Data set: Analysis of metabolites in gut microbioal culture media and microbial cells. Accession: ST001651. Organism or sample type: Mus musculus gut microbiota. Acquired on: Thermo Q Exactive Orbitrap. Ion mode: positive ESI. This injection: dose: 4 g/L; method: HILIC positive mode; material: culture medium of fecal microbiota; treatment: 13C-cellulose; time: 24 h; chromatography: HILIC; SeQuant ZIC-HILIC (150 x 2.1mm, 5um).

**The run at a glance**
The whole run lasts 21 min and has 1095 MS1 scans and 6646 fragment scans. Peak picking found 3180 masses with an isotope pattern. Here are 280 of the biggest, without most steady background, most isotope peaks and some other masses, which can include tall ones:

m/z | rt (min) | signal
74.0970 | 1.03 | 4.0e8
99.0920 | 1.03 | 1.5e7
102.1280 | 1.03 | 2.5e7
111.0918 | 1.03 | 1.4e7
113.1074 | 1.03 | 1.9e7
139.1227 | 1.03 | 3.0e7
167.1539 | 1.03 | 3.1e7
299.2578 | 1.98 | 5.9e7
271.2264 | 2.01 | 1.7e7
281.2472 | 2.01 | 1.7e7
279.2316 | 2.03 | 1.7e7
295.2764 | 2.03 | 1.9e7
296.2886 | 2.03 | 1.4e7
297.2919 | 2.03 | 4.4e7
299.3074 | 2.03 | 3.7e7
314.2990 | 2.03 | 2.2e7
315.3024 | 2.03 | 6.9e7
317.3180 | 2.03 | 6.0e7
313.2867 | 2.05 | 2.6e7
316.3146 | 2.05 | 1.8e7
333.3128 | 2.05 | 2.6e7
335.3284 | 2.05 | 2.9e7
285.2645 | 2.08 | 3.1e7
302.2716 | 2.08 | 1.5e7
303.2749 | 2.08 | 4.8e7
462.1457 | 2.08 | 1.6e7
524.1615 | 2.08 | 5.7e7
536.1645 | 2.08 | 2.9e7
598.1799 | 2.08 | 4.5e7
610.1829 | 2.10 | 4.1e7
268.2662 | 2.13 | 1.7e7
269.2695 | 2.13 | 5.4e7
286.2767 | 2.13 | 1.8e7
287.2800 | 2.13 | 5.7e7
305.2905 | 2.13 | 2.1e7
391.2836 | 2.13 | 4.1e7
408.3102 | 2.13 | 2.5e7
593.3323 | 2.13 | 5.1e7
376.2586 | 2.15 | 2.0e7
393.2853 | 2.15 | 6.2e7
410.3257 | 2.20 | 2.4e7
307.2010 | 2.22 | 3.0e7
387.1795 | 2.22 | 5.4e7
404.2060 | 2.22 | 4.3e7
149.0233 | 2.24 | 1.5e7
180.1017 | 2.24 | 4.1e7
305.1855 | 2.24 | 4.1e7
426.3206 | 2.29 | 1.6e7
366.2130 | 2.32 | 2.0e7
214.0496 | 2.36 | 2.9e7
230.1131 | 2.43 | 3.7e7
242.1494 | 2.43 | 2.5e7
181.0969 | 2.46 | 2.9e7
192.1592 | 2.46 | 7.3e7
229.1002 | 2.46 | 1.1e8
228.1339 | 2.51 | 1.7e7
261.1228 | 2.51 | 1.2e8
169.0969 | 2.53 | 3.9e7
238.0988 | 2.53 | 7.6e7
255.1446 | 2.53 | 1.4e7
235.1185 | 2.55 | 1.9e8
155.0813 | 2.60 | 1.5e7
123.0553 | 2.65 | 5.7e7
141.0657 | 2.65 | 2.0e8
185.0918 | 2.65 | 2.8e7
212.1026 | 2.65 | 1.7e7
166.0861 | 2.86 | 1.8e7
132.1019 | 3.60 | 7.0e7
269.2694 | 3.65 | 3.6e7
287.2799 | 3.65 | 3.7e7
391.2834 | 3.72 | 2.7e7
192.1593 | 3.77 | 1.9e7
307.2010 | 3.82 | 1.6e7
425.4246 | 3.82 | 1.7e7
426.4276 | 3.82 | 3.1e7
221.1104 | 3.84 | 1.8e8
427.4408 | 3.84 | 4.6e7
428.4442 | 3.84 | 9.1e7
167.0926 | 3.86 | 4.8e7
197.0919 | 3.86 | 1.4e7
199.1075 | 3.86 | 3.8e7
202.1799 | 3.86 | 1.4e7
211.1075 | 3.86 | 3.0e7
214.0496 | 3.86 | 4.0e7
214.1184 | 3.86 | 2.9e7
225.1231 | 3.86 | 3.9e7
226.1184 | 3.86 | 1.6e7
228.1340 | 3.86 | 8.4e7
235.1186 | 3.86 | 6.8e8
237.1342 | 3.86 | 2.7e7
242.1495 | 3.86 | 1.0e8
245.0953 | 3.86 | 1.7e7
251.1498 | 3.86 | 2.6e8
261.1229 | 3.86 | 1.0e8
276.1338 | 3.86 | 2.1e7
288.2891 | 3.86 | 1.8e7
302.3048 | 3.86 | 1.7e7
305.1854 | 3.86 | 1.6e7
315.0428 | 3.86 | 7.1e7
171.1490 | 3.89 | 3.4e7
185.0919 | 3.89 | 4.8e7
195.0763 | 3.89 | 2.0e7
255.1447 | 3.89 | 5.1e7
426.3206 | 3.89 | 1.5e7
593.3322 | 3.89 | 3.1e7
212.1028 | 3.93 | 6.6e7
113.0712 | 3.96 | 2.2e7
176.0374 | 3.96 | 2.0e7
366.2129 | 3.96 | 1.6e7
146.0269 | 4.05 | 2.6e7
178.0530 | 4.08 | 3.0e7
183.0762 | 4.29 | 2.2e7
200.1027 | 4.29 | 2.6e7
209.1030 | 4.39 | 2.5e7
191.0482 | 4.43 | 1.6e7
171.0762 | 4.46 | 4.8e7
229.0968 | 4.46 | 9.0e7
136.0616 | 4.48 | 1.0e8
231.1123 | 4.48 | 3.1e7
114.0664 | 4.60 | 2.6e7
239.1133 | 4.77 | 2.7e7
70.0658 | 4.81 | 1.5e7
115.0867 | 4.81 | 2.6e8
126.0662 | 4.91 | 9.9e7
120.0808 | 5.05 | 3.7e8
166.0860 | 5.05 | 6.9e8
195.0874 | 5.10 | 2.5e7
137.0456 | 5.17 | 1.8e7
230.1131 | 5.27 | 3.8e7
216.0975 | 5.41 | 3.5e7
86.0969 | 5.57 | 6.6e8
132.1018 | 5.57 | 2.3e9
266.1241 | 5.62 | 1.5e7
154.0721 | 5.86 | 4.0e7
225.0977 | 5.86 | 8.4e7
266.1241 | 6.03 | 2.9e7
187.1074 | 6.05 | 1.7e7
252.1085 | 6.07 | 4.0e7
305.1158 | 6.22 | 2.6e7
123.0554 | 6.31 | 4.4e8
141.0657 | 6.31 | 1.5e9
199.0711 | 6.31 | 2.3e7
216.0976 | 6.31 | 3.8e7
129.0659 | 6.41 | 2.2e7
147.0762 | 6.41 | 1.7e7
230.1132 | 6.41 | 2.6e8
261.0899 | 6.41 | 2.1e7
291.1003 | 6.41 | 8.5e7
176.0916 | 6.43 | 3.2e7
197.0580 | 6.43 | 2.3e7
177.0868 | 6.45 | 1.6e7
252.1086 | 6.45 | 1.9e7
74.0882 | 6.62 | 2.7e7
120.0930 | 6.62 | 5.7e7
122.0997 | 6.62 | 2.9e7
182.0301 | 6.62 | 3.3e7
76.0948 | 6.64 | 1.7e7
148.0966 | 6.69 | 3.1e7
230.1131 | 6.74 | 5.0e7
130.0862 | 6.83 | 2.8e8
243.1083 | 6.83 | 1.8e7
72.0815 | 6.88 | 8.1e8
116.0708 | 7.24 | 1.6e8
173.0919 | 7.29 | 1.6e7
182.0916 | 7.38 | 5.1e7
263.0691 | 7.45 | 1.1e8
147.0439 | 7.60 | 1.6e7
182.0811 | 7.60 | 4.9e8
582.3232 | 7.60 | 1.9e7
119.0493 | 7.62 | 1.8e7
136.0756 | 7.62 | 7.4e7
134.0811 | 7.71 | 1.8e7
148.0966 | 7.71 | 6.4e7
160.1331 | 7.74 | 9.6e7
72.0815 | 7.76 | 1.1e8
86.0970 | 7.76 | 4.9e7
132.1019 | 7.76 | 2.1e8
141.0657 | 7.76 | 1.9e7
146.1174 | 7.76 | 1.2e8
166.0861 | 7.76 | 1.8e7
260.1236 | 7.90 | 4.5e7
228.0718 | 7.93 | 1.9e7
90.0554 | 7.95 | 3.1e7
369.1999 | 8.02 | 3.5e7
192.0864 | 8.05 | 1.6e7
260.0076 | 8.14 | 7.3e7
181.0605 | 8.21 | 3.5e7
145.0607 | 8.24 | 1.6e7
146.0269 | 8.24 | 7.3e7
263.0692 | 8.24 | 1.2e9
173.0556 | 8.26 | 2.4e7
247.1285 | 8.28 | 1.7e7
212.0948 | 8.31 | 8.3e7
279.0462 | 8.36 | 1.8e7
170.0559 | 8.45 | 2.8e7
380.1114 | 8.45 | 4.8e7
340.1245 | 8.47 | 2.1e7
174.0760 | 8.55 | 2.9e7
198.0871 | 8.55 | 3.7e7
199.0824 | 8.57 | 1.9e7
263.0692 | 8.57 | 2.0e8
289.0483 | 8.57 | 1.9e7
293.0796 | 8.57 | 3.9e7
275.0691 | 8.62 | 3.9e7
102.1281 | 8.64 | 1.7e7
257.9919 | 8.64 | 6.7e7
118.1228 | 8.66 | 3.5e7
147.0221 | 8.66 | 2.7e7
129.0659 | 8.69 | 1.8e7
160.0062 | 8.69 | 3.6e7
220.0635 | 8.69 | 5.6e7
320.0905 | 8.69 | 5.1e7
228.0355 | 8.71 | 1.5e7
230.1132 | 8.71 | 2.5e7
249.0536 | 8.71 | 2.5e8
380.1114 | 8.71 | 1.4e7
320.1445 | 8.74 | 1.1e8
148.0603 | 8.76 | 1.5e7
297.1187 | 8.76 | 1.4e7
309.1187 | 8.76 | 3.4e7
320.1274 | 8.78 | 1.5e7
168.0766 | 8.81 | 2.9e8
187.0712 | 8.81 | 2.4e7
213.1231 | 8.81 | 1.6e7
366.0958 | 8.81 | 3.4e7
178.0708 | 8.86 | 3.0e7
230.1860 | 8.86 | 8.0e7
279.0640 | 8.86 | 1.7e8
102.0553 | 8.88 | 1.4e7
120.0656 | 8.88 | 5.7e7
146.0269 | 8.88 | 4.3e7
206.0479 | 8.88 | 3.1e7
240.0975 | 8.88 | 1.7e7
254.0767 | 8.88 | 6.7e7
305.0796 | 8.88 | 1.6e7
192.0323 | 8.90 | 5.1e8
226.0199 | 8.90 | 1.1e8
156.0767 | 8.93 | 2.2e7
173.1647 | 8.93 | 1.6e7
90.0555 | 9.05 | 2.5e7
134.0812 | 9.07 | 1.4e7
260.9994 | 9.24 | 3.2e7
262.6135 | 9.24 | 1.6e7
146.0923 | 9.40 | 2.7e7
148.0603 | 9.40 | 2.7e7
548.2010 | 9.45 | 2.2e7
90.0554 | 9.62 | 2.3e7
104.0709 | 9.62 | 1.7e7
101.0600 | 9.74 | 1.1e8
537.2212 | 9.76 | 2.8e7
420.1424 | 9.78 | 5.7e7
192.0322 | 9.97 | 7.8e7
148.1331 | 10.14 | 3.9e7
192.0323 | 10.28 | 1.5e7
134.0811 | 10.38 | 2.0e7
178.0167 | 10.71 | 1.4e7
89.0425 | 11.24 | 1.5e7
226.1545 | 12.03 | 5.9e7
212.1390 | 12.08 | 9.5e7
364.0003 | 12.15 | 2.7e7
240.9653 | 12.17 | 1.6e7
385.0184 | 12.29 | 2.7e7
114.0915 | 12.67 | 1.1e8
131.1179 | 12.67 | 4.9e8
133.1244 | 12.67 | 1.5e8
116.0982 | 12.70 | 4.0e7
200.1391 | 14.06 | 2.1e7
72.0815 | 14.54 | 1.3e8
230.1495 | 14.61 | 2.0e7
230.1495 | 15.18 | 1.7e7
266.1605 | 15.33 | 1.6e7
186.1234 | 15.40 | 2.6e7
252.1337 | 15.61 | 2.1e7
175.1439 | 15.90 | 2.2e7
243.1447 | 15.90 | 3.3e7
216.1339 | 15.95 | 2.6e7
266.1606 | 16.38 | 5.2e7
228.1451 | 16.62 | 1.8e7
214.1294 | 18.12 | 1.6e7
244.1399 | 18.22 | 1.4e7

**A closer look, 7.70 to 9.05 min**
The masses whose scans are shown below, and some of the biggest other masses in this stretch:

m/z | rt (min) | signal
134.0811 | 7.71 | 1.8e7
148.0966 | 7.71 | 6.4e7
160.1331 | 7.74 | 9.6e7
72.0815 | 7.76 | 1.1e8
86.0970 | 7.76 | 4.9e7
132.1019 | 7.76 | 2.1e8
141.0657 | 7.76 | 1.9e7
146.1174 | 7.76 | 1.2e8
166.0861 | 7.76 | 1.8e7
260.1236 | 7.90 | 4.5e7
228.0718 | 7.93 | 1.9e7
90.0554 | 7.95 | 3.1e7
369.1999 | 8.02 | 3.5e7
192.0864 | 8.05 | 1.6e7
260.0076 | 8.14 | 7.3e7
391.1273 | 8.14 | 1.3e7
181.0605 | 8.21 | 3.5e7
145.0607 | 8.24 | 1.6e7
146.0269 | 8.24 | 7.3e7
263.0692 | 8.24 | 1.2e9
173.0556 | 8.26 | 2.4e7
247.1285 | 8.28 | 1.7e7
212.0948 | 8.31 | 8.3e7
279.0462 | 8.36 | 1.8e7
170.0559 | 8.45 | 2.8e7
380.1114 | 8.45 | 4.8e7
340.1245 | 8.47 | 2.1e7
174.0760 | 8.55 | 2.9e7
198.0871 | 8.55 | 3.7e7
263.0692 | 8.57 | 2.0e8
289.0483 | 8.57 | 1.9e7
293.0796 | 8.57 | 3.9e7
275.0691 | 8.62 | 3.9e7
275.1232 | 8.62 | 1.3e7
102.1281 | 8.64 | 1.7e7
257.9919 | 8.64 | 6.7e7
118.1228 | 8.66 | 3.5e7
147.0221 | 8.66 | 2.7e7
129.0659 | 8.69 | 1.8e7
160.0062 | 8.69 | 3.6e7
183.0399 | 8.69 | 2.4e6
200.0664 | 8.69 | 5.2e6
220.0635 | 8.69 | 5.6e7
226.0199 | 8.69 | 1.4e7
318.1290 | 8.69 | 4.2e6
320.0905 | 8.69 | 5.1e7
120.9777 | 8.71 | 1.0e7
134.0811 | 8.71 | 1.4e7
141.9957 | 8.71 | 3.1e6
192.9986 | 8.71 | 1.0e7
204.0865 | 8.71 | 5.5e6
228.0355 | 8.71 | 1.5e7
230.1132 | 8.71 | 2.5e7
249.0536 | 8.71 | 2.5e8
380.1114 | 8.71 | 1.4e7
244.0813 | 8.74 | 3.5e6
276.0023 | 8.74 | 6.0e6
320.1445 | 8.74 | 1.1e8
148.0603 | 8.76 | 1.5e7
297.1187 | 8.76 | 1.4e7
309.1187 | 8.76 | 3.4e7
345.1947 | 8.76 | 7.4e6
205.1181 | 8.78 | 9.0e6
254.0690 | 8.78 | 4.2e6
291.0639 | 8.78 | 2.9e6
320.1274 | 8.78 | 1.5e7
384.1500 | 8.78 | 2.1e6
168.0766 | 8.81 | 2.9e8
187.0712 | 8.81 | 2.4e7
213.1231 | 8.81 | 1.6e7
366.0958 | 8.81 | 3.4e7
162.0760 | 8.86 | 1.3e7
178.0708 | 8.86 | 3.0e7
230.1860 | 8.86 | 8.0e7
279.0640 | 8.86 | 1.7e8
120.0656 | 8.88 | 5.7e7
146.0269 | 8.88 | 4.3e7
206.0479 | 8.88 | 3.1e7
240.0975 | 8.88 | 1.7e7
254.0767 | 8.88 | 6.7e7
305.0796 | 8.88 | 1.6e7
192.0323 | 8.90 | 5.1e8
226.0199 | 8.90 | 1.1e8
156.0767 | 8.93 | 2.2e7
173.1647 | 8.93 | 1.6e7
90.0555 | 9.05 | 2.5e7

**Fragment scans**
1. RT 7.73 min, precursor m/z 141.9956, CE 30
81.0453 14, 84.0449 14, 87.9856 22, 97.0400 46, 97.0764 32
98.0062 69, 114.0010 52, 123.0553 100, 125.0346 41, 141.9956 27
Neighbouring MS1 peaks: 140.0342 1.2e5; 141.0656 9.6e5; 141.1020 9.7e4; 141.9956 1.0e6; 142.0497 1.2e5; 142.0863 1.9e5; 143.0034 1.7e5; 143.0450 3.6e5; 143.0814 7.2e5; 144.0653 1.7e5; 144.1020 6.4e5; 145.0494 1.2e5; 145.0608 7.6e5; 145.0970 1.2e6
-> Ion formula probably C5H4NO2S+. Much of the strong signal is not assigned to this ion.

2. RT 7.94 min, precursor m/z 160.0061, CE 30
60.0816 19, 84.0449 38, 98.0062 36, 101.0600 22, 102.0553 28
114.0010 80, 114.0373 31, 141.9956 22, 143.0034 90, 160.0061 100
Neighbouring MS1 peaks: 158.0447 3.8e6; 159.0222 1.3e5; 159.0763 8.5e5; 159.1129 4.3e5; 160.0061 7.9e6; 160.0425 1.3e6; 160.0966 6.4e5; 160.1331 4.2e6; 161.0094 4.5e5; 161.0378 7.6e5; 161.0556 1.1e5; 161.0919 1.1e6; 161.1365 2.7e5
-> Likely formula C5H5NO3S ([M+H]+, ion C5H6NO3S+). Confidence 0.79.
Structure candidates for C5H5NO3S [M+H]+, most likely first:
O=C(O)C1=NC=CS(O)=C1 (in silico): 0.18
other: 0.82
Peaks:
84.0449 C4H6NO+ (CO2S lost)
98.0062 C4H4NS+ (CH2O3 lost)
114.0010 C4H4NOS+ (CH2O2 lost)
141.9956 C5H4NO2S+ (H2O lost)
143.0034 C5H5NO2S+•
160.0061 C5H6NO3S+ (precursor)

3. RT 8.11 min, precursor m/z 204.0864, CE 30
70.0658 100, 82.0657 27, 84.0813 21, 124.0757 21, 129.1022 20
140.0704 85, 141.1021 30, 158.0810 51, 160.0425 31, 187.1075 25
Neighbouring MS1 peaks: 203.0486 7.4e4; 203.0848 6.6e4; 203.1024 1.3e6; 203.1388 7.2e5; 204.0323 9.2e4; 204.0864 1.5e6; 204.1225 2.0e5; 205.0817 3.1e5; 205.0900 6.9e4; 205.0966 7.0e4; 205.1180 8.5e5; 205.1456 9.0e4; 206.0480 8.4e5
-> Ion formula C8H14NO5+; adduct and structure open. Confidence 1.00.
Peaks:
70.0658 C4H8N+
82.0657 C5H8N+
84.0813 C5H10N+
124.0757 C7H10NO+ (CH4O4 lost)
140.0704 C7H10NO2+ (CH2O2 + H2O lost)
158.0810 C7H12NO3+ (CH2O2 lost)

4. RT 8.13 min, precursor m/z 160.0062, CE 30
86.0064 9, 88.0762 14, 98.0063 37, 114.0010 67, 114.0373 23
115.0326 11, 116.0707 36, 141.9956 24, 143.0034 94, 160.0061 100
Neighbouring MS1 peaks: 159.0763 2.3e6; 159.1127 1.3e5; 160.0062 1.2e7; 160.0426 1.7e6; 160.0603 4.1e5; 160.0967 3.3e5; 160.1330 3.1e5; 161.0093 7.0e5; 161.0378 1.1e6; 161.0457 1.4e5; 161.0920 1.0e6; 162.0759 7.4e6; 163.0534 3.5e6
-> Likely formula C5H5NO3S ([M+H]+, ion C5H6NO3S+). Confidence 0.81.
Structure candidates for C5H5NO3S [M+H]+, most likely first:
O=C(O)C1=NC=CS(O)=C1 (in silico): 0.18
other: 0.82
Peaks:
86.0064 C3H4NS+ (C2H2O3 lost)
98.0063 C4H4NS+ (CH2O3 lost)
114.0010 C4H4NOS+ (CH2O2 lost)
141.9956 C5H4NO2S+ (H2O lost)
143.0034 C5H5NO2S+•
160.0061 C5H6NO3S+ (precursor)

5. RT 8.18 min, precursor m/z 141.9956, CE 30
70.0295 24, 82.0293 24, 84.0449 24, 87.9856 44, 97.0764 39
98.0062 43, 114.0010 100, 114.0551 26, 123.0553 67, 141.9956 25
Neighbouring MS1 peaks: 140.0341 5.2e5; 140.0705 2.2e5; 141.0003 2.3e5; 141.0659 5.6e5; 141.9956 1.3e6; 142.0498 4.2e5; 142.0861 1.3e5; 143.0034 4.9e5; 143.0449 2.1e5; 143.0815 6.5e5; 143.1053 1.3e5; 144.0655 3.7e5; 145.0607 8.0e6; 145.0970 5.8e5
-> Appears at about the same time as scan 4, whose fragments include this mass, so it may be a piece broken off in the ion source. Without that clue: Ion formula probably C5H4NO2S+. Much of the strong signal is not assigned to this ion.

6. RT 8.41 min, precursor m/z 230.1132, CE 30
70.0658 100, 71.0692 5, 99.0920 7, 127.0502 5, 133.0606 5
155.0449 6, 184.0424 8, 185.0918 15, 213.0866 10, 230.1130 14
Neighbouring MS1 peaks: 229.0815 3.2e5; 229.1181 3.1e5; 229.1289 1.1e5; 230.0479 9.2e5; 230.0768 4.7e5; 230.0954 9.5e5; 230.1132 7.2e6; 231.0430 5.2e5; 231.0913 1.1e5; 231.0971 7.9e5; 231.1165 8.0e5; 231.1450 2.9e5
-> Likely formula C9H15N3O4 ([M+H]+, ion C9H16N3O4+). Confidence 0.98.
Structure candidates for C9H15N3O4 [M+H]+, most likely first:
prolylasparagine, NC(=O)CC(NC(=O)C1CCCN1)C(=O)O: 0.18
other: 0.82
Peaks:
70.0658 C4H8N+
99.0920 C5H11N2+
127.0502 C5H7N2O2+
133.0606 C4H9N2O3+ (C5H7NO lost)
155.0449 C6H7N2O3+ (C3H9NO lost)
185.0918 C8H13N2O3+ (CH3NO lost)
213.0866 C9H13N2O4+ (NH3 lost)
230.1130 C9H16N3O4+ (precursor)

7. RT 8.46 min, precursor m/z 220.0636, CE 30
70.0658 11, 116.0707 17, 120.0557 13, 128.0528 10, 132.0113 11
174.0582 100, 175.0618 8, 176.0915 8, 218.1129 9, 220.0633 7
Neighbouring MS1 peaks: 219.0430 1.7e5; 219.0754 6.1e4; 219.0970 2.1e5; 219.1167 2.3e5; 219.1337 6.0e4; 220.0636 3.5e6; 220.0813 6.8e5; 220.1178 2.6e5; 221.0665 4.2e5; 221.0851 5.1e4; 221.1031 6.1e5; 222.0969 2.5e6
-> Likely formula C8H13NO4S ([M+H]+, ion C8H14NO4S+). Confidence 0.96.
Structure candidates for C8H13NO4S [M+H]+, most likely first:
CC1(C)SCC(C(=O)O)NC1C(=O)O (in silico): 0.12
CCC(C(=O)O)C1NC(C(=O)O)CS1 (in silico): 0.03
other: 0.85
Peaks:
70.0658 C4H8N+
116.0707 C5H10NO2+
128.0528 C6H10NS+ (C2H4O4 lost)
132.0113 C4H6NO2S+ (C4H8O2 lost)
174.0582 C7H12NO2S+ (CH2O2 lost)
176.0915 C7H14NO4+ (CS lost)
220.0633 C8H14NO4S+ (precursor)

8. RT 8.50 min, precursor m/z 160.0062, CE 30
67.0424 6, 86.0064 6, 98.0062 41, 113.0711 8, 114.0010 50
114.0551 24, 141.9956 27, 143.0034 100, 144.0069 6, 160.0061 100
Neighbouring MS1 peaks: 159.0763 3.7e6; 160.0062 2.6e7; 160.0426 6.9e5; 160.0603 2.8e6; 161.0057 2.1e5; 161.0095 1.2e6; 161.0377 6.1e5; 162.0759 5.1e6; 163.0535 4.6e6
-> Ion formula C5H6NO3S+; adduct and structure open. Confidence 0.99.
Peaks:
86.0064 C3H4NS+ (C2H2O3 lost)
98.0062 C4H4NS+ (CH2O3 lost)
114.0010 C4H4NOS+ (CH2O2 lost)
141.9956 C5H4NO2S+ (H2O lost)
143.0034 C5H5NO2S+•
160.0061 C5H6NO3S+ (precursor)

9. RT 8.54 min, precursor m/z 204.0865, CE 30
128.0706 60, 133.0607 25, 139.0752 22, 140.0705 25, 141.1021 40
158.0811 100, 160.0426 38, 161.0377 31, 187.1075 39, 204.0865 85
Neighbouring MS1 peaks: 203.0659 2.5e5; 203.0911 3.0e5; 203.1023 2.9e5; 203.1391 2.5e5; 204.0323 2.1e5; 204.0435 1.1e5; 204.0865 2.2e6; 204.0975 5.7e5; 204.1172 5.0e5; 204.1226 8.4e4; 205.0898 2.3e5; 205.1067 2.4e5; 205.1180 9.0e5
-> Likely formula C8H13NO5 ([M+H]+, ion C8H14NO5+). Confidence 0.95.
Peaks:
128.0706 C6H10NO2+ (C2H4O3 lost)
140.0705 C7H10NO2+ (CH2O2 + H2O lost)
158.0811 C7H12NO3+ (CH2O2 lost)
204.0865 C8H14NO5+ (precursor)

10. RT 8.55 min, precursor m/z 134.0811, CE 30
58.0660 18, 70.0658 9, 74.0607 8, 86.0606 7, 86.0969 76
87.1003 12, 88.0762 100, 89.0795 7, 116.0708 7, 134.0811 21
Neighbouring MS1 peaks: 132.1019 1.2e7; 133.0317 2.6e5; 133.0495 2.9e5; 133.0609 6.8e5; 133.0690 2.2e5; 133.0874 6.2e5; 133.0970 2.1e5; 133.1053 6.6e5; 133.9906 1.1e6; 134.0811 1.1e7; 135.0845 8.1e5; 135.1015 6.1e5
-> Likely formula C5H11NO3 ([M+H]+, ion C5H12NO3+). Confidence 0.99. Class: Carboxylic acids and derivatives.
Peaks:
58.0660 C3H8N+ (C2H4O3 lost)
70.0658 C4H8N+ (CH2O2 + H2O lost)
74.0607 C3H8NO+ (C2H4O2 lost)
86.0606 C4H8NO+ (CH4O2 lost)
88.0762 C4H10NO+ (CH2O2 lost)
116.0708 C5H10NO2+ (H2O lost)
134.0811 C5H12NO3+ (precursor)

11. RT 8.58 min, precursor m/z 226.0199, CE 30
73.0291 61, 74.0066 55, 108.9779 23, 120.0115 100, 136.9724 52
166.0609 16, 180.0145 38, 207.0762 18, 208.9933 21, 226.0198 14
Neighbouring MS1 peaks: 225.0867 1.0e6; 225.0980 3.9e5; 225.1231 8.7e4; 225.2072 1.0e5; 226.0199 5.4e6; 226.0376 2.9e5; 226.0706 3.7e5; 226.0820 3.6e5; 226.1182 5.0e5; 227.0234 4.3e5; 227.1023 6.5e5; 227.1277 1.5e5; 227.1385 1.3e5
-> Likely formula C6H11NO4S2 ([M+H]+, ion C6H12NO4S2+). Confidence 0.98.
Structure candidates for C6H11NO4S2 [M+H]+, most likely first:
2-amino-3-(2-formyloxyethyldisulfanyl)propanoic acid, NC(CSSCCOC=O)C(=O)O: 0.15
2-amino-3-(2-carboxyethyldisulfanyl)propanoic acid, NC(CSSCCC(=O)O)C(=O)O (in silico): 0.06
2-amino-3-(1-carboxyethyldisulfanyl)propanoic acid, CC(SSCC(N)C(=O)O)C(=O)O: 0.05
other: 0.74
Peaks:
73.0291 C3H5O2+
74.0066 C2H4NS+
108.9779 C2H5OS2+
120.0115 C3H6NO2S+
136.9724 C3H5O2S2+ (C3H7NO2 lost)
180.0145 C5H10NO2S2+ (CH2O2 lost)
208.9933 C6H9O4S2+ (NH3 lost)
226.0198 C6H12NO4S2+ (precursor)

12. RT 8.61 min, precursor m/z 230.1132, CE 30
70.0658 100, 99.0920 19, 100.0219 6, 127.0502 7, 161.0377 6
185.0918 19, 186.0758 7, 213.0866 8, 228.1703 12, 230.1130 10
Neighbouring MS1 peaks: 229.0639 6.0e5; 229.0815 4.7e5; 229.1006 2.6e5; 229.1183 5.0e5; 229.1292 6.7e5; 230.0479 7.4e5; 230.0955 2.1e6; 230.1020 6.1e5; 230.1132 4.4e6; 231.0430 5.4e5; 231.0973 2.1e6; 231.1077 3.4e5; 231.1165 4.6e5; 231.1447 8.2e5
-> Likely formula C9H15N3O4 ([M+H]+, ion C9H16N3O4+). Confidence 0.96.
Structure candidates for C9H15N3O4 [M+H]+, most likely first:
prolylasparagine, NC(=O)CC(NC(=O)C1CCCN1)C(=O)O: 0.18
other: 0.82
Peaks:
70.0658 C4H8N+
99.0920 C5H11N2+
127.0502 C5H7N2O2+
185.0918 C8H13N2O3+ (CH3NO lost)
186.0758 C8H12NO4+ (CH4N2 lost)
213.0866 C9H13N2O4+ (NH3 lost)
230.1130 C9H16N3O4+ (precursor)

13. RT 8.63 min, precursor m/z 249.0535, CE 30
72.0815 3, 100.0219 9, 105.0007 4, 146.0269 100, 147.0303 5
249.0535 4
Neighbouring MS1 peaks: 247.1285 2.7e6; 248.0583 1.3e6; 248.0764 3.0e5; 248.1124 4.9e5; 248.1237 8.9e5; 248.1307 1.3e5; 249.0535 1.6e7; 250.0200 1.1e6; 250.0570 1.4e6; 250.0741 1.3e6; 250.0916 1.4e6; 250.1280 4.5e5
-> Likely formula C8H12N2O5S ([M+H]+, ion C8H13N2O5S+). Confidence 1.00.
Structure candidates for C8H12N2O5S [M+H]+, most likely first:
CC1(C(=O)NCC(=O)O)NC(C(=O)O)CS1 (in silico): 0.16
O=C(O)CNC(=O)C1CSCC(C(=O)O)N1 (in silico): 0.03
other: 0.81
Peaks:
100.0219 C4H6NS+
146.0269 C5H8NO2S+
249.0535 C8H13N2O5S+ (precursor)

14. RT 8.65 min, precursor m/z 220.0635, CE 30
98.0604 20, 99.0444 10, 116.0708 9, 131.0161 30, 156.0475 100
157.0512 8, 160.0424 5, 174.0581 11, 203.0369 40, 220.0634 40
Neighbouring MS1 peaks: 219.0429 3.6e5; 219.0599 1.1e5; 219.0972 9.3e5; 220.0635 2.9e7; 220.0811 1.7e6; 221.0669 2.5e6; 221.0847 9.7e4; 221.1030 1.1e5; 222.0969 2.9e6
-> Likely formula C8H13NO4S ([M+H]+, ion C8H14NO4S+). Confidence 0.90.
Structure candidates for C8H13NO4S [M+H]+, most likely first:
O=C(O)CCCC1NC(C(=O)O)CS1 (in silico): 0.13
other: 0.87
Peaks:
98.0604 C5H8NO+
99.0444 C5H7O2+
116.0708 C5H10NO2+
131.0161 C5H7O2S+ (C3H7NO2 lost)
156.0475 C7H10NOS+ (CH2O2 + H2O lost)
160.0424 C6H10NO2S+ (C2H4O2 lost)
174.0581 C7H12NO2S+ (CH2O2 lost)
203.0369 C8H11O4S+ (NH3 lost)
220.0634 C8H14NO4S+ (precursor)

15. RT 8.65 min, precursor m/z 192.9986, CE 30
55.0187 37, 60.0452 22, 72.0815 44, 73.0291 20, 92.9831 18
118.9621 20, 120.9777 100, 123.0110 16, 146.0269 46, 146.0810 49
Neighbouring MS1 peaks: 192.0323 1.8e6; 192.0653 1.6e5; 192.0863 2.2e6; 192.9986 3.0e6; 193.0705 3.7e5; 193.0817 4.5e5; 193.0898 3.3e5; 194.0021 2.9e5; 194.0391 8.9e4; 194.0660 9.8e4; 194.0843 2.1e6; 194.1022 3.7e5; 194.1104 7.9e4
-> Ion formula probably C6H9O3S2+. Confidence 0.86.
Peaks:
55.0187 C3H3O+
73.0291 C3H5O2+
92.9831 C2H5S2+
118.9621 C3H3OS2+ (C3H6O2 lost)
120.9777 C3H5OS2+ (C3H4O2 lost)
123.0110 C3H7O3S+ (C3H2S lost)

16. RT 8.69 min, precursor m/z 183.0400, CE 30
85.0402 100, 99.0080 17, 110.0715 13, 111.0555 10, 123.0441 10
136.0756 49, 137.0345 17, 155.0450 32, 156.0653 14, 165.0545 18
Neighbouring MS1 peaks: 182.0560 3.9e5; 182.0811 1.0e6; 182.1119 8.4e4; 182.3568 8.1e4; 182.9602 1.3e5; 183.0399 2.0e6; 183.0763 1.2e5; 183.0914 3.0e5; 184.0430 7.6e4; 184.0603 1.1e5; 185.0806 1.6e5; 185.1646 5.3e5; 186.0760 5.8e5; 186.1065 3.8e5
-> Ion formula C7H7N2O4+; adduct and structure open. Confidence 0.91.
Structure candidates for C7H6N2O4 [M+H]+, most likely first:
2,3-dihydroimidazo[1,2-b][1,4,2]dioxazocine-6,9-dione, O=C1C=CC(=O)ON2CCN=C2O1: 0.09
1,10a-dihydroimidazo[1,2-b][1,4,2]dioxazocine-6,9-dione, O=C1C=CC(=O)ON2C=CNC2O1: 0.06
O=C1C=CC(=O)ON2CCC(=N2)O1: 0.06
other: 0.79
Peaks:
85.0402 C3H5N2O+ (C4H2O3 lost)
99.0080 C4H3O3+ (C3H4N2O lost)
111.0555 C5H7N2O+ (C2O3 lost)
137.0345 C6H5N2O2+ (CH2O2 lost)
155.0450 C6H7N2O3+ (CO lost)

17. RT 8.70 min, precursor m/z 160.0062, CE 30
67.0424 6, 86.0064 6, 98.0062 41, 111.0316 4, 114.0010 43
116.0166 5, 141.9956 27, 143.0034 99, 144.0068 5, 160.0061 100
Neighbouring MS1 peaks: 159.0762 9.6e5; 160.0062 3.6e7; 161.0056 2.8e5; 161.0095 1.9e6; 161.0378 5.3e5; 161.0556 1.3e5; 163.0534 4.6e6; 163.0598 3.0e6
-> Ion formula C5H6NO3S+; adduct and structure open. Confidence 0.99.
Peaks:
86.0064 C3H4NS+ (C2H2O3 lost)
98.0062 C4H4NS+ (CH2O3 lost)
114.0010 C4H4NOS+ (CH2O2 lost)
116.0166 C4H6NOS+ (CO2 lost)
141.9956 C5H4NO2S+ (H2O lost)
143.0034 C5H5NO2S+•
160.0061 C5H6NO3S+ (precursor)

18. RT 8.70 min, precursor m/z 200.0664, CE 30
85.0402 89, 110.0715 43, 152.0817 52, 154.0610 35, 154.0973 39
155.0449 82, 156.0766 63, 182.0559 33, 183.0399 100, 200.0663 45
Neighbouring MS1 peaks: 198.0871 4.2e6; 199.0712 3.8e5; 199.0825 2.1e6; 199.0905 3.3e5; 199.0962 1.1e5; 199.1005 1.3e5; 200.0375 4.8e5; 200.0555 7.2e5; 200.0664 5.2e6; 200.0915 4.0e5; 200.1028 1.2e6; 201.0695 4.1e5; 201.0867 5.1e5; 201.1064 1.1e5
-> Likely formula C7H9N3O4 ([M+H]+, ion C7H10N3O4+). Confidence 0.85.
Peaks:
85.0402 C3H5N2O+
110.0715 C5H8N3+ (C2H2O4 lost)
154.0610 C6H8N3O2+ (CH2O2 lost)
155.0449 C6H7N2O3+ (CH3NO lost)
156.0766 C6H10N3O2+ (CO2 lost)
182.0559 C7H8N3O3+ (H2O lost)
183.0399 C7H7N2O4+ (NH3 lost)
200.0663 C7H10N3O4+ (precursor)

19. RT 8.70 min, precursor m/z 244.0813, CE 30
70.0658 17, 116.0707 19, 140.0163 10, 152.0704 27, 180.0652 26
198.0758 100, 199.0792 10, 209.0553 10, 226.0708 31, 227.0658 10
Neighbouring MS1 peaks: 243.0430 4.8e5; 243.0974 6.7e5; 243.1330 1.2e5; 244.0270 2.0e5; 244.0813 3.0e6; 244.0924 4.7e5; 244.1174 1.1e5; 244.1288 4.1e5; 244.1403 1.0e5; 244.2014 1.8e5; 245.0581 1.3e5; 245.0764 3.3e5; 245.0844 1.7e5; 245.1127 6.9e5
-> Likely formula C10H13NO6 ([M+H]+, ion C10H14NO6+). Confidence 0.97.
Peaks:
70.0658 C4H8N+
116.0707 C5H10NO2+
152.0704 C8H10NO2+ (C2H4O4 lost)
180.0652 C9H10NO3+ (CH2O2 + H2O lost)
198.0758 C9H12NO4+ (CH2O2 lost)
226.0708 C10H12NO5+ (H2O lost)

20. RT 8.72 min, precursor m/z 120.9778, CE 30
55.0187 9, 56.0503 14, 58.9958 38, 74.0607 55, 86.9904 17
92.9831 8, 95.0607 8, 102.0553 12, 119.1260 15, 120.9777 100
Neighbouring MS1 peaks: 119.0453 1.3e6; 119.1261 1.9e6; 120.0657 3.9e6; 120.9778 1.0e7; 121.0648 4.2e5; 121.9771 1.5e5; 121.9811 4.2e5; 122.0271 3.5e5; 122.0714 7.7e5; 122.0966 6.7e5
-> Elutes with scan 15, whose fragments include this mass, so it may be a piece broken off in the ion source. Without that clue: Precursor loses CO to 92.9831, H2S to 86.9904. No formula scored well. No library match.

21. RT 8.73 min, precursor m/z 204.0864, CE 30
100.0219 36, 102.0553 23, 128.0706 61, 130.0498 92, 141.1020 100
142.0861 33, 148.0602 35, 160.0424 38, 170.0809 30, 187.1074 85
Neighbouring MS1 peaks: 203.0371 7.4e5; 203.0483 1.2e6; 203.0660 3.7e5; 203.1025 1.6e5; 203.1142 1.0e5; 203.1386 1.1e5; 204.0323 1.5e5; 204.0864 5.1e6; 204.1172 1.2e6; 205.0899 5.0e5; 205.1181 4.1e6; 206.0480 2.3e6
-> Likely formula C8H13NO5 ([M+H]+, ion C8H14NO5+). Confidence 0.94.
Structure candidates for C8H13NO5 [M+H]+, most likely first:
2-(propanoylamino)pentanedioic acid, CCC(=O)NC(CCC(=O)O)C(=O)O: 0.12
other: 0.88
Peaks:
102.0553 C4H8NO2+
128.0706 C6H10NO2+ (C2H4O3 lost)
130.0498 C5H8NO3+ (C3H6O2 lost)
142.0861 C7H12NO2+ (CH2O3 lost)
148.0602 C5H10NO4+ (C3H4O lost)

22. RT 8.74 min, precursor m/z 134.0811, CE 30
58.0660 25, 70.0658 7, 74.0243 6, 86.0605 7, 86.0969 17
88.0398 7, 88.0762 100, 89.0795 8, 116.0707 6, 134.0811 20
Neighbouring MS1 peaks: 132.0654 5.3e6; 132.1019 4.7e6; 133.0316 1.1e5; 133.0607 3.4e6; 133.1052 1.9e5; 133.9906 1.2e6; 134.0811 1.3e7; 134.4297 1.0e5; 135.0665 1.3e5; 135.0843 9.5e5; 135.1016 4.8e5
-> Likely formula C5H11NO3 ([M+H]+, ion C5H12NO3+). Confidence 0.97.
Peaks:
58.0660 C3H8N+ (C2H4O3 lost)
70.0658 C4H8N+ (CH2O2 + H2O lost)
74.0243 C2H4NO2+ (C3H8O lost)
86.0605 C4H8NO+ (CH4O2 lost)
88.0398 C3H6NO2+ (C2H6O lost)
88.0762 C4H10NO+ (CH2O2 lost)
116.0707 C5H10NO2+ (H2O lost)
134.0811 C5H12NO3+ (precursor)

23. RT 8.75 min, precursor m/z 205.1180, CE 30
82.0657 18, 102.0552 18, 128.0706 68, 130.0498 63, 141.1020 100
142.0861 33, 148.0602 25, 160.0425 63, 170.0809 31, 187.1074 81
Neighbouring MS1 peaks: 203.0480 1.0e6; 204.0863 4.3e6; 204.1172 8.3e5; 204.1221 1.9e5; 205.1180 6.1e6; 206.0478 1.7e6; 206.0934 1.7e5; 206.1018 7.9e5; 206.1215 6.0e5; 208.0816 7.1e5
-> Likely formula C8H16N2O4 ([M+H]+, ion C8H17N2O4+). Confidence 0.90.
Structure candidates for C8H16N2O4 [M+H]+, most likely first:
CC(CO)NC(CCC(N)=O)C(=O)O: 0.10
NCCCNC(CCC(=O)O)C(=O)O: 0.08
other: 0.82
Peaks:
82.0657 C5H8N+
102.0552 C4H8NO2+
128.0706 C6H10NO2+ (C2H7NO2 lost)
130.0498 C5H8NO3+ (C3H9NO lost)
141.1020 C7H13N2O+ (CH2O2 + H2O lost)
142.0861 C7H12NO2+ (CH5NO2 lost)
148.0602 C5H10NO4+ (C3H7N lost)
170.0809 C8H12NO3+ (H2O + NH3 lost)
187.1074 C8H15N2O3+ (H2O lost)

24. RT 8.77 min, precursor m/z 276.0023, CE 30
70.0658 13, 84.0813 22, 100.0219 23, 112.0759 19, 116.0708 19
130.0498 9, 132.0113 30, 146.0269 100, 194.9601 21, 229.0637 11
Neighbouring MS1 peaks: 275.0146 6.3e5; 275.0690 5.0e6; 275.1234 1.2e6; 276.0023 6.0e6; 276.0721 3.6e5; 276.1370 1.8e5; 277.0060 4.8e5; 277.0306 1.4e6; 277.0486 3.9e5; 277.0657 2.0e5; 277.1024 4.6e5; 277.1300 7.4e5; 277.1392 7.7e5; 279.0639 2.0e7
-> Ion formula C6H14NO5S3+; adduct and structure open. This ion alone may not settle the call. Confidence 0.97.
Peaks:
70.0658 C4H8N+
84.0813 C5H10N+
100.0219 C4H6NS+
112.0759 C6H10NO+
116.0708 C5H10NO2+
130.0498 C5H8NO3+
132.0113 C4H6NO2S+
146.0269 C5H8NO2S+
194.9601 C5H7O2S3+

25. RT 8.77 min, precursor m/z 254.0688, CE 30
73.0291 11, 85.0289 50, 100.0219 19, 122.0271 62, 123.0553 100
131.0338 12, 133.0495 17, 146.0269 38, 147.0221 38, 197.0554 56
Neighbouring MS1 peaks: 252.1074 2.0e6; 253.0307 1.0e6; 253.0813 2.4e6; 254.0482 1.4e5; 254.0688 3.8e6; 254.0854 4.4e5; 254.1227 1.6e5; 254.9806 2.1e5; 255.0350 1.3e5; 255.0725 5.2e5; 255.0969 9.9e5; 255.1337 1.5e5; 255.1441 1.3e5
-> Ion formula probably C8H16NO6S+. Confidence 0.58.
Structure candidates for C8H15NO6S [M+H]+, most likely first:
Ribose-cysteine, O=C(O)C1CSC(C(O)C(O)C(O)CO)N1: 0.44
other: 0.56
Peaks:
73.0291 C3H5O2+
85.0289 C4H5O2+
100.0219 C4H6NS+
122.0271 C3H8NO2S+
131.0338 C5H7O4+
133.0495 C5H9O4+
146.0269 C5H8NO2S+

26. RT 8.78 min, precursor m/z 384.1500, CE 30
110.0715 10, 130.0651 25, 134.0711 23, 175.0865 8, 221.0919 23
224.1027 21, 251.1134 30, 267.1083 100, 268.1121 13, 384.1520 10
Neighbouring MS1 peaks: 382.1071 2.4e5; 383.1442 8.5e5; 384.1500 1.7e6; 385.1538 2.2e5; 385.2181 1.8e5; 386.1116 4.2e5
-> By mass alone: 134.0711 C7H8N3+, 130.0651 C9H8N+. Formula candidates: C15H22N5O7+ 0.09. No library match.

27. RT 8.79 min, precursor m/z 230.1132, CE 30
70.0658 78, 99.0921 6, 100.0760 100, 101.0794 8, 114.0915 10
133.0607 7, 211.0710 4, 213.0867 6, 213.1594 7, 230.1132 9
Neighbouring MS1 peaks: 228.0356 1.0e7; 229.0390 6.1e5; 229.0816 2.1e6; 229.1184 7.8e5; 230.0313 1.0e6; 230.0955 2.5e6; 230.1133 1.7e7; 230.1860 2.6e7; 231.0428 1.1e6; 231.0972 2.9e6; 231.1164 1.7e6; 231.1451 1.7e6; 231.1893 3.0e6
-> Likely formula C9H15N3O4 ([M+H]+, ion C9H16N3O4+). Confidence 0.98.
Structure candidates for C9H15N3O4 [M+H]+, most likely first:
prolylasparagine, NC(=O)CC(NC(=O)C1CCCN1)C(=O)O: 0.43
Pro-Gly-Gly, O=C(O)CNC(=O)CNC(=O)C1CCCN1: 0.04
other: 0.53
Peaks:
70.0658 C4H8N+
99.0921 C5H11N2+
100.0760 C5H10NO+
114.0915 C6H12NO+
133.0607 C4H9N2O3+ (C5H7NO lost)
213.0867 C9H13N2O4+ (NH3 lost)
230.1132 C9H16N3O4+ (precursor)

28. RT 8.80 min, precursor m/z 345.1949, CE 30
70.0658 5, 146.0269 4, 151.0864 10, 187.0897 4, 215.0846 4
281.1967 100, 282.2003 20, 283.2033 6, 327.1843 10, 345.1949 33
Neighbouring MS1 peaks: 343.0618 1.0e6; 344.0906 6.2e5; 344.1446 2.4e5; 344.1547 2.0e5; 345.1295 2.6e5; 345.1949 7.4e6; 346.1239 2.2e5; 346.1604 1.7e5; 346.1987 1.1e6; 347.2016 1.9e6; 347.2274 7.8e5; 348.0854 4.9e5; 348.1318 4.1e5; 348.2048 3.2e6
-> Precursor loses H2O to 327.1843. Formula candidates: C15H29N4O3S+ 0.80. The first would be C15H28N4O3S as [M+H]+. If C15H29N4O3S+: assigned ions: 327.1843 C15H27N4O2S+, 281.1967 C14H25N4O2+, 151.0864 C8H11N2O+, 70.0658 C4H8N+. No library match.

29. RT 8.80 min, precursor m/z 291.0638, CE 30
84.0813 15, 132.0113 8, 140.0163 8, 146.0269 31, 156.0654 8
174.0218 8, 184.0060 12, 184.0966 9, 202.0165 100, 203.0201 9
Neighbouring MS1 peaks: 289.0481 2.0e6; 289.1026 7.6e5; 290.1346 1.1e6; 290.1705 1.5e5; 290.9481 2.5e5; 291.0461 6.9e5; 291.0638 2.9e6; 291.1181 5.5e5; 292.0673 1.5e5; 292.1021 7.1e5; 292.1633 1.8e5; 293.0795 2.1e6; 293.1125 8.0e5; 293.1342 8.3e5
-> By mass alone: 84.0813 C5H10N+. Formula candidates: C10H15N2O6S+ 0.47. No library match.

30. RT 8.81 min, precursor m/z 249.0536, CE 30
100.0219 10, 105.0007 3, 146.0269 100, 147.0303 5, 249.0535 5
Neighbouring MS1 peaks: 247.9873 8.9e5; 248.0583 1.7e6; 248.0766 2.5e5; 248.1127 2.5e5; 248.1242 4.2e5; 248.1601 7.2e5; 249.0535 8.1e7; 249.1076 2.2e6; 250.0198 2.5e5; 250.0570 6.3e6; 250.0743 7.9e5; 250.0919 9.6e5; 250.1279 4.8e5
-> Likely formula C8H12N2O5S ([M+H]+, ion C8H13N2O5S+). Confidence 1.00.
Structure candidates for C8H12N2O5S [M+H]+, most likely first:
CC1(C(=O)NCC(=O)O)NC(C(=O)O)CS1 (in silico): 0.16
O=C(O)CNC(=O)C1CSCC(C(=O)O)N1 (in silico): 0.03
other: 0.81
Peaks:
100.0219 C4H6NS+
146.0269 C5H8NO2S+
249.0535 C8H13N2O5S+ (precursor)

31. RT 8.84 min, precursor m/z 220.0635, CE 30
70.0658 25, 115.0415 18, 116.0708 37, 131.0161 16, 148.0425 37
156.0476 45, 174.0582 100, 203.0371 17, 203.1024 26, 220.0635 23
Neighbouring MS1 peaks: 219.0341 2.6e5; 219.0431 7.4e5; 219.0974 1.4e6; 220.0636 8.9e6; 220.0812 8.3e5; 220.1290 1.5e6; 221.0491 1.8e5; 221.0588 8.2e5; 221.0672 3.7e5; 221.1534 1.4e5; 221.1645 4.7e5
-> Ion formula C8H14NO4S+; adduct and structure open. Confidence 1.00.
Peaks:
70.0658 C4H8N+
115.0415 C8H5N+•
116.0708 C5H10NO2+
131.0161 C5H7O2S+ (C3H7NO2 lost)
148.0425 C5H10NO2S+ (C3H4O2 lost)
156.0476 C7H10NOS+ (CH2O2 + H2O lost)
174.0582 C7H12NO2S+ (CH2O2 lost)
203.0371 C8H11O4S+ (NH3 lost)
220.0635 C8H14NO4S+ (precursor)

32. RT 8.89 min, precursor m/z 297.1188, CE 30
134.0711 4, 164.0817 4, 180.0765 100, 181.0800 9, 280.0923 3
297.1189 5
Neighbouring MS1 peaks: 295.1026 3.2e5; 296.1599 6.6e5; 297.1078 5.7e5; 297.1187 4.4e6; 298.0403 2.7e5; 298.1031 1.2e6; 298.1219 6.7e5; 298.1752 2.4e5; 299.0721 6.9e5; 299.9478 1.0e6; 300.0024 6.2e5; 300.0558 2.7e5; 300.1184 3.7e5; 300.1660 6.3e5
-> Likely formula C12H16N4O5 ([M+H]+, ion C12H17N4O5+). Confidence 0.74.
Peaks:
164.0817 C8H10N3O+
180.0765 C8H10N3O2+
297.1189 C12H17N4O5+ (precursor)

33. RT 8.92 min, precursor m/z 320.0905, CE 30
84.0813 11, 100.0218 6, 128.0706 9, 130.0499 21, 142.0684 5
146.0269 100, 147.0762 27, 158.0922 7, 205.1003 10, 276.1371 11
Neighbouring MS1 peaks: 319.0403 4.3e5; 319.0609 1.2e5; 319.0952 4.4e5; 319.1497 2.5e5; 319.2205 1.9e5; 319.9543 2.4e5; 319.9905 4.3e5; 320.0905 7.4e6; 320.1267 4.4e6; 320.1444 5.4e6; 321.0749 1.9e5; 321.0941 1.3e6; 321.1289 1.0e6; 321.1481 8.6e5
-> Likely formula C11H17N3O6S ([M+H]+, ion C11H18N3O6S+). Confidence 0.95.
Peaks:
84.0813 C5H10N+
100.0218 C4H6NS+
128.0706 C6H10NO2+
130.0499 C5H8NO3+
142.0684 C7H12NS+
146.0269 C5H8NO2S+
147.0762 C5H11N2O3+
158.0922 C6H12N3O2+
205.1003 C8H17N2O2S+

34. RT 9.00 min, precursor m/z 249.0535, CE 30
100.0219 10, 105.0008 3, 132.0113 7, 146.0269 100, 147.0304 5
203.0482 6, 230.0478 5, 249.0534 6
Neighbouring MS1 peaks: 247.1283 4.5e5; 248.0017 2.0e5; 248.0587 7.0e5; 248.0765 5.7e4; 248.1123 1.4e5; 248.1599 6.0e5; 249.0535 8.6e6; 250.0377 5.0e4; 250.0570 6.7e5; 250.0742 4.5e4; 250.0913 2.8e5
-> Ion formula C8H13N2O5S+; adduct and structure open. Confidence 1.00.
Peaks:
100.0219 C4H6NS+
132.0113 C4H6NO2S+
146.0269 C5H8NO2S+
203.0482 C7H11N2O3S+ (CH2O2 lost)
249.0534 C8H13N2O5S+ (precursor)

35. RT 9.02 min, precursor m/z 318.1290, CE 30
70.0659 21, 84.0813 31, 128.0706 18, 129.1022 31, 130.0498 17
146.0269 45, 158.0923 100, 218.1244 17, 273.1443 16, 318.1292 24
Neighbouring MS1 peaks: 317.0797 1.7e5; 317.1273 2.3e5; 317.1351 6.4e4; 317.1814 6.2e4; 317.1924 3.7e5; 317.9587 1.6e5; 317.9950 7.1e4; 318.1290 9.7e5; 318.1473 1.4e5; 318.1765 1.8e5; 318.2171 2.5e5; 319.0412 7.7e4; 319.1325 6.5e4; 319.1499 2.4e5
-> By mass alone: 158.0923 C6H12N3O2+, 130.0498 C5H8NO3+, 84.0813 C5H10N+, 70.0659 C4H8N+. No formula scored well. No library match.

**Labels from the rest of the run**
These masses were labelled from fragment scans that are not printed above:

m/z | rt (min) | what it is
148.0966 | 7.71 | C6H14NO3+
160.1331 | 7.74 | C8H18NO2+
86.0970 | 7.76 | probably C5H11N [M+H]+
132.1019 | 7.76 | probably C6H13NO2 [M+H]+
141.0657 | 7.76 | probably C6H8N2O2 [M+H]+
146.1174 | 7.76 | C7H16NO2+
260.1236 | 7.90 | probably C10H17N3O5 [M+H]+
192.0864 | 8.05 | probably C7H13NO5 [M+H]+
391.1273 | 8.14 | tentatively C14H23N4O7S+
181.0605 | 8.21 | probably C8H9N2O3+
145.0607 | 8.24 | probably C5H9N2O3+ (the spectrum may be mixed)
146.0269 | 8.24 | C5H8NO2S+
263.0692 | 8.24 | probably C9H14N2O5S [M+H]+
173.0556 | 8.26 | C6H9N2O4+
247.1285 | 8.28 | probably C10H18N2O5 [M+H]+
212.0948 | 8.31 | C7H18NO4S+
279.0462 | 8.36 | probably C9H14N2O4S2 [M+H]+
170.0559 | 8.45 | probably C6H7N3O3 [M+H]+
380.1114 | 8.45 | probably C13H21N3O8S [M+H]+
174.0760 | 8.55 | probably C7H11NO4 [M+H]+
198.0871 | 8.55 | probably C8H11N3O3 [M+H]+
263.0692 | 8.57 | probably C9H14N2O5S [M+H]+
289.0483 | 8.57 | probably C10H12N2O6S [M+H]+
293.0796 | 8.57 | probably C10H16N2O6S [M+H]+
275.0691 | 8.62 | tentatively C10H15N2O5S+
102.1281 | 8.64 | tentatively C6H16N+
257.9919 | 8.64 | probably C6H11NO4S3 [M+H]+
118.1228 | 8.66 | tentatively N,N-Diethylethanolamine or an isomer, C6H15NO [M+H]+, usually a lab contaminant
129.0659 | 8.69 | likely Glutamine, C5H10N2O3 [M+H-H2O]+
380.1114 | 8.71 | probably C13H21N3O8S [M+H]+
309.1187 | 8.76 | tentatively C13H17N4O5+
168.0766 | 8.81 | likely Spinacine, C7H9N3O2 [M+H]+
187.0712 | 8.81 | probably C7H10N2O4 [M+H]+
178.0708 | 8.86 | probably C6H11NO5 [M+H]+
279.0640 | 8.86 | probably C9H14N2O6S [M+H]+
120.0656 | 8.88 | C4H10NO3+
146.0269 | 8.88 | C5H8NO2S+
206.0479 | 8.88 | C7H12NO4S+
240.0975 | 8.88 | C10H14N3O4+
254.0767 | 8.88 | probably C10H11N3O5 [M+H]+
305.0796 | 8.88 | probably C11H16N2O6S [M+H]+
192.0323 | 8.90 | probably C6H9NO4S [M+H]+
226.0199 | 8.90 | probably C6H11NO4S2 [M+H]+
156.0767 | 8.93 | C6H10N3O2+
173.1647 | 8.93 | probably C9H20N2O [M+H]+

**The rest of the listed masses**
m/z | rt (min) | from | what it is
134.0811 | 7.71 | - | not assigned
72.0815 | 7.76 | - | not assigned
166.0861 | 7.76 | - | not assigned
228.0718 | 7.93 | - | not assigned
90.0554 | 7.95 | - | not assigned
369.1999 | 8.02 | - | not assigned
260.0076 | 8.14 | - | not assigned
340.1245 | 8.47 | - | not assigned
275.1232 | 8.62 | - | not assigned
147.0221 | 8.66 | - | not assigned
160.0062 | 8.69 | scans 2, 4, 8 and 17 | probably C5H5NO3S [M+H]+
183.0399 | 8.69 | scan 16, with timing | probably [M+H-NH3]+ of the molecule that gives 200.0664 (C7H9N3O4)
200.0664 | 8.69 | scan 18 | probably C7H9N3O4 [M+H]+
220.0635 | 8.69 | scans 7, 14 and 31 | probably C8H13NO4S [M+H]+
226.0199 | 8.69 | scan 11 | probably C6H11NO4S2 [M+H]+
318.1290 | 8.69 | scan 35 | not assigned
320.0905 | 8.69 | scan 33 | probably C11H17N3O6S [M+H]+
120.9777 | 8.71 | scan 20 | not assigned
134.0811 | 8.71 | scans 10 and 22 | probably C5H11NO3 [M+H]+
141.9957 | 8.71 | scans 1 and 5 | tentatively C5H4NO2S+ (the spectrum may be mixed)
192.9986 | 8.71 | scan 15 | tentatively C6H9O3S2+
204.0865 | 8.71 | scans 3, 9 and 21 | probably C8H13NO5 [M+H]+
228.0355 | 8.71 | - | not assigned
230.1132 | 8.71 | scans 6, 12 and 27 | probably C9H15N3O4 [M+H]+
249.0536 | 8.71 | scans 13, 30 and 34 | probably C8H12N2O5S [M+H]+
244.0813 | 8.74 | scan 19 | probably C10H13NO6 [M+H]+
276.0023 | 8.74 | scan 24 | probably C6H14NO5S3+
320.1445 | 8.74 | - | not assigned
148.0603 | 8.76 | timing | probably an in-source fragment of the molecule that gives 205.1181 (C8H16N2O4)
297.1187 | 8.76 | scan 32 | probably C12H16N4O5 [M+H]+
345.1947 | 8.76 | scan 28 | not assigned
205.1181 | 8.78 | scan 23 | probably C8H16N2O4 [M+H]+
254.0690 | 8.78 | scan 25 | tentatively C8H16NO6S+
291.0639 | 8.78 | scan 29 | not assigned
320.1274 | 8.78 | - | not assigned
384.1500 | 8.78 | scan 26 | not assigned
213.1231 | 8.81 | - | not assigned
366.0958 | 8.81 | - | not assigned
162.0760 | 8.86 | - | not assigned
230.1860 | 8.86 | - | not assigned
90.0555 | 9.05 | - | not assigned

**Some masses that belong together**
- At 8.69 min, 2 masses probably come from one molecule, C7H9N3O4: 200.0664 [M+H]+ and 183.0399 [M+H-NH3]+.
- At 8.78 min, 2 masses probably come from one molecule, C8H16N2O4: 205.1181 [M+H]+ and 148.0603 fragment.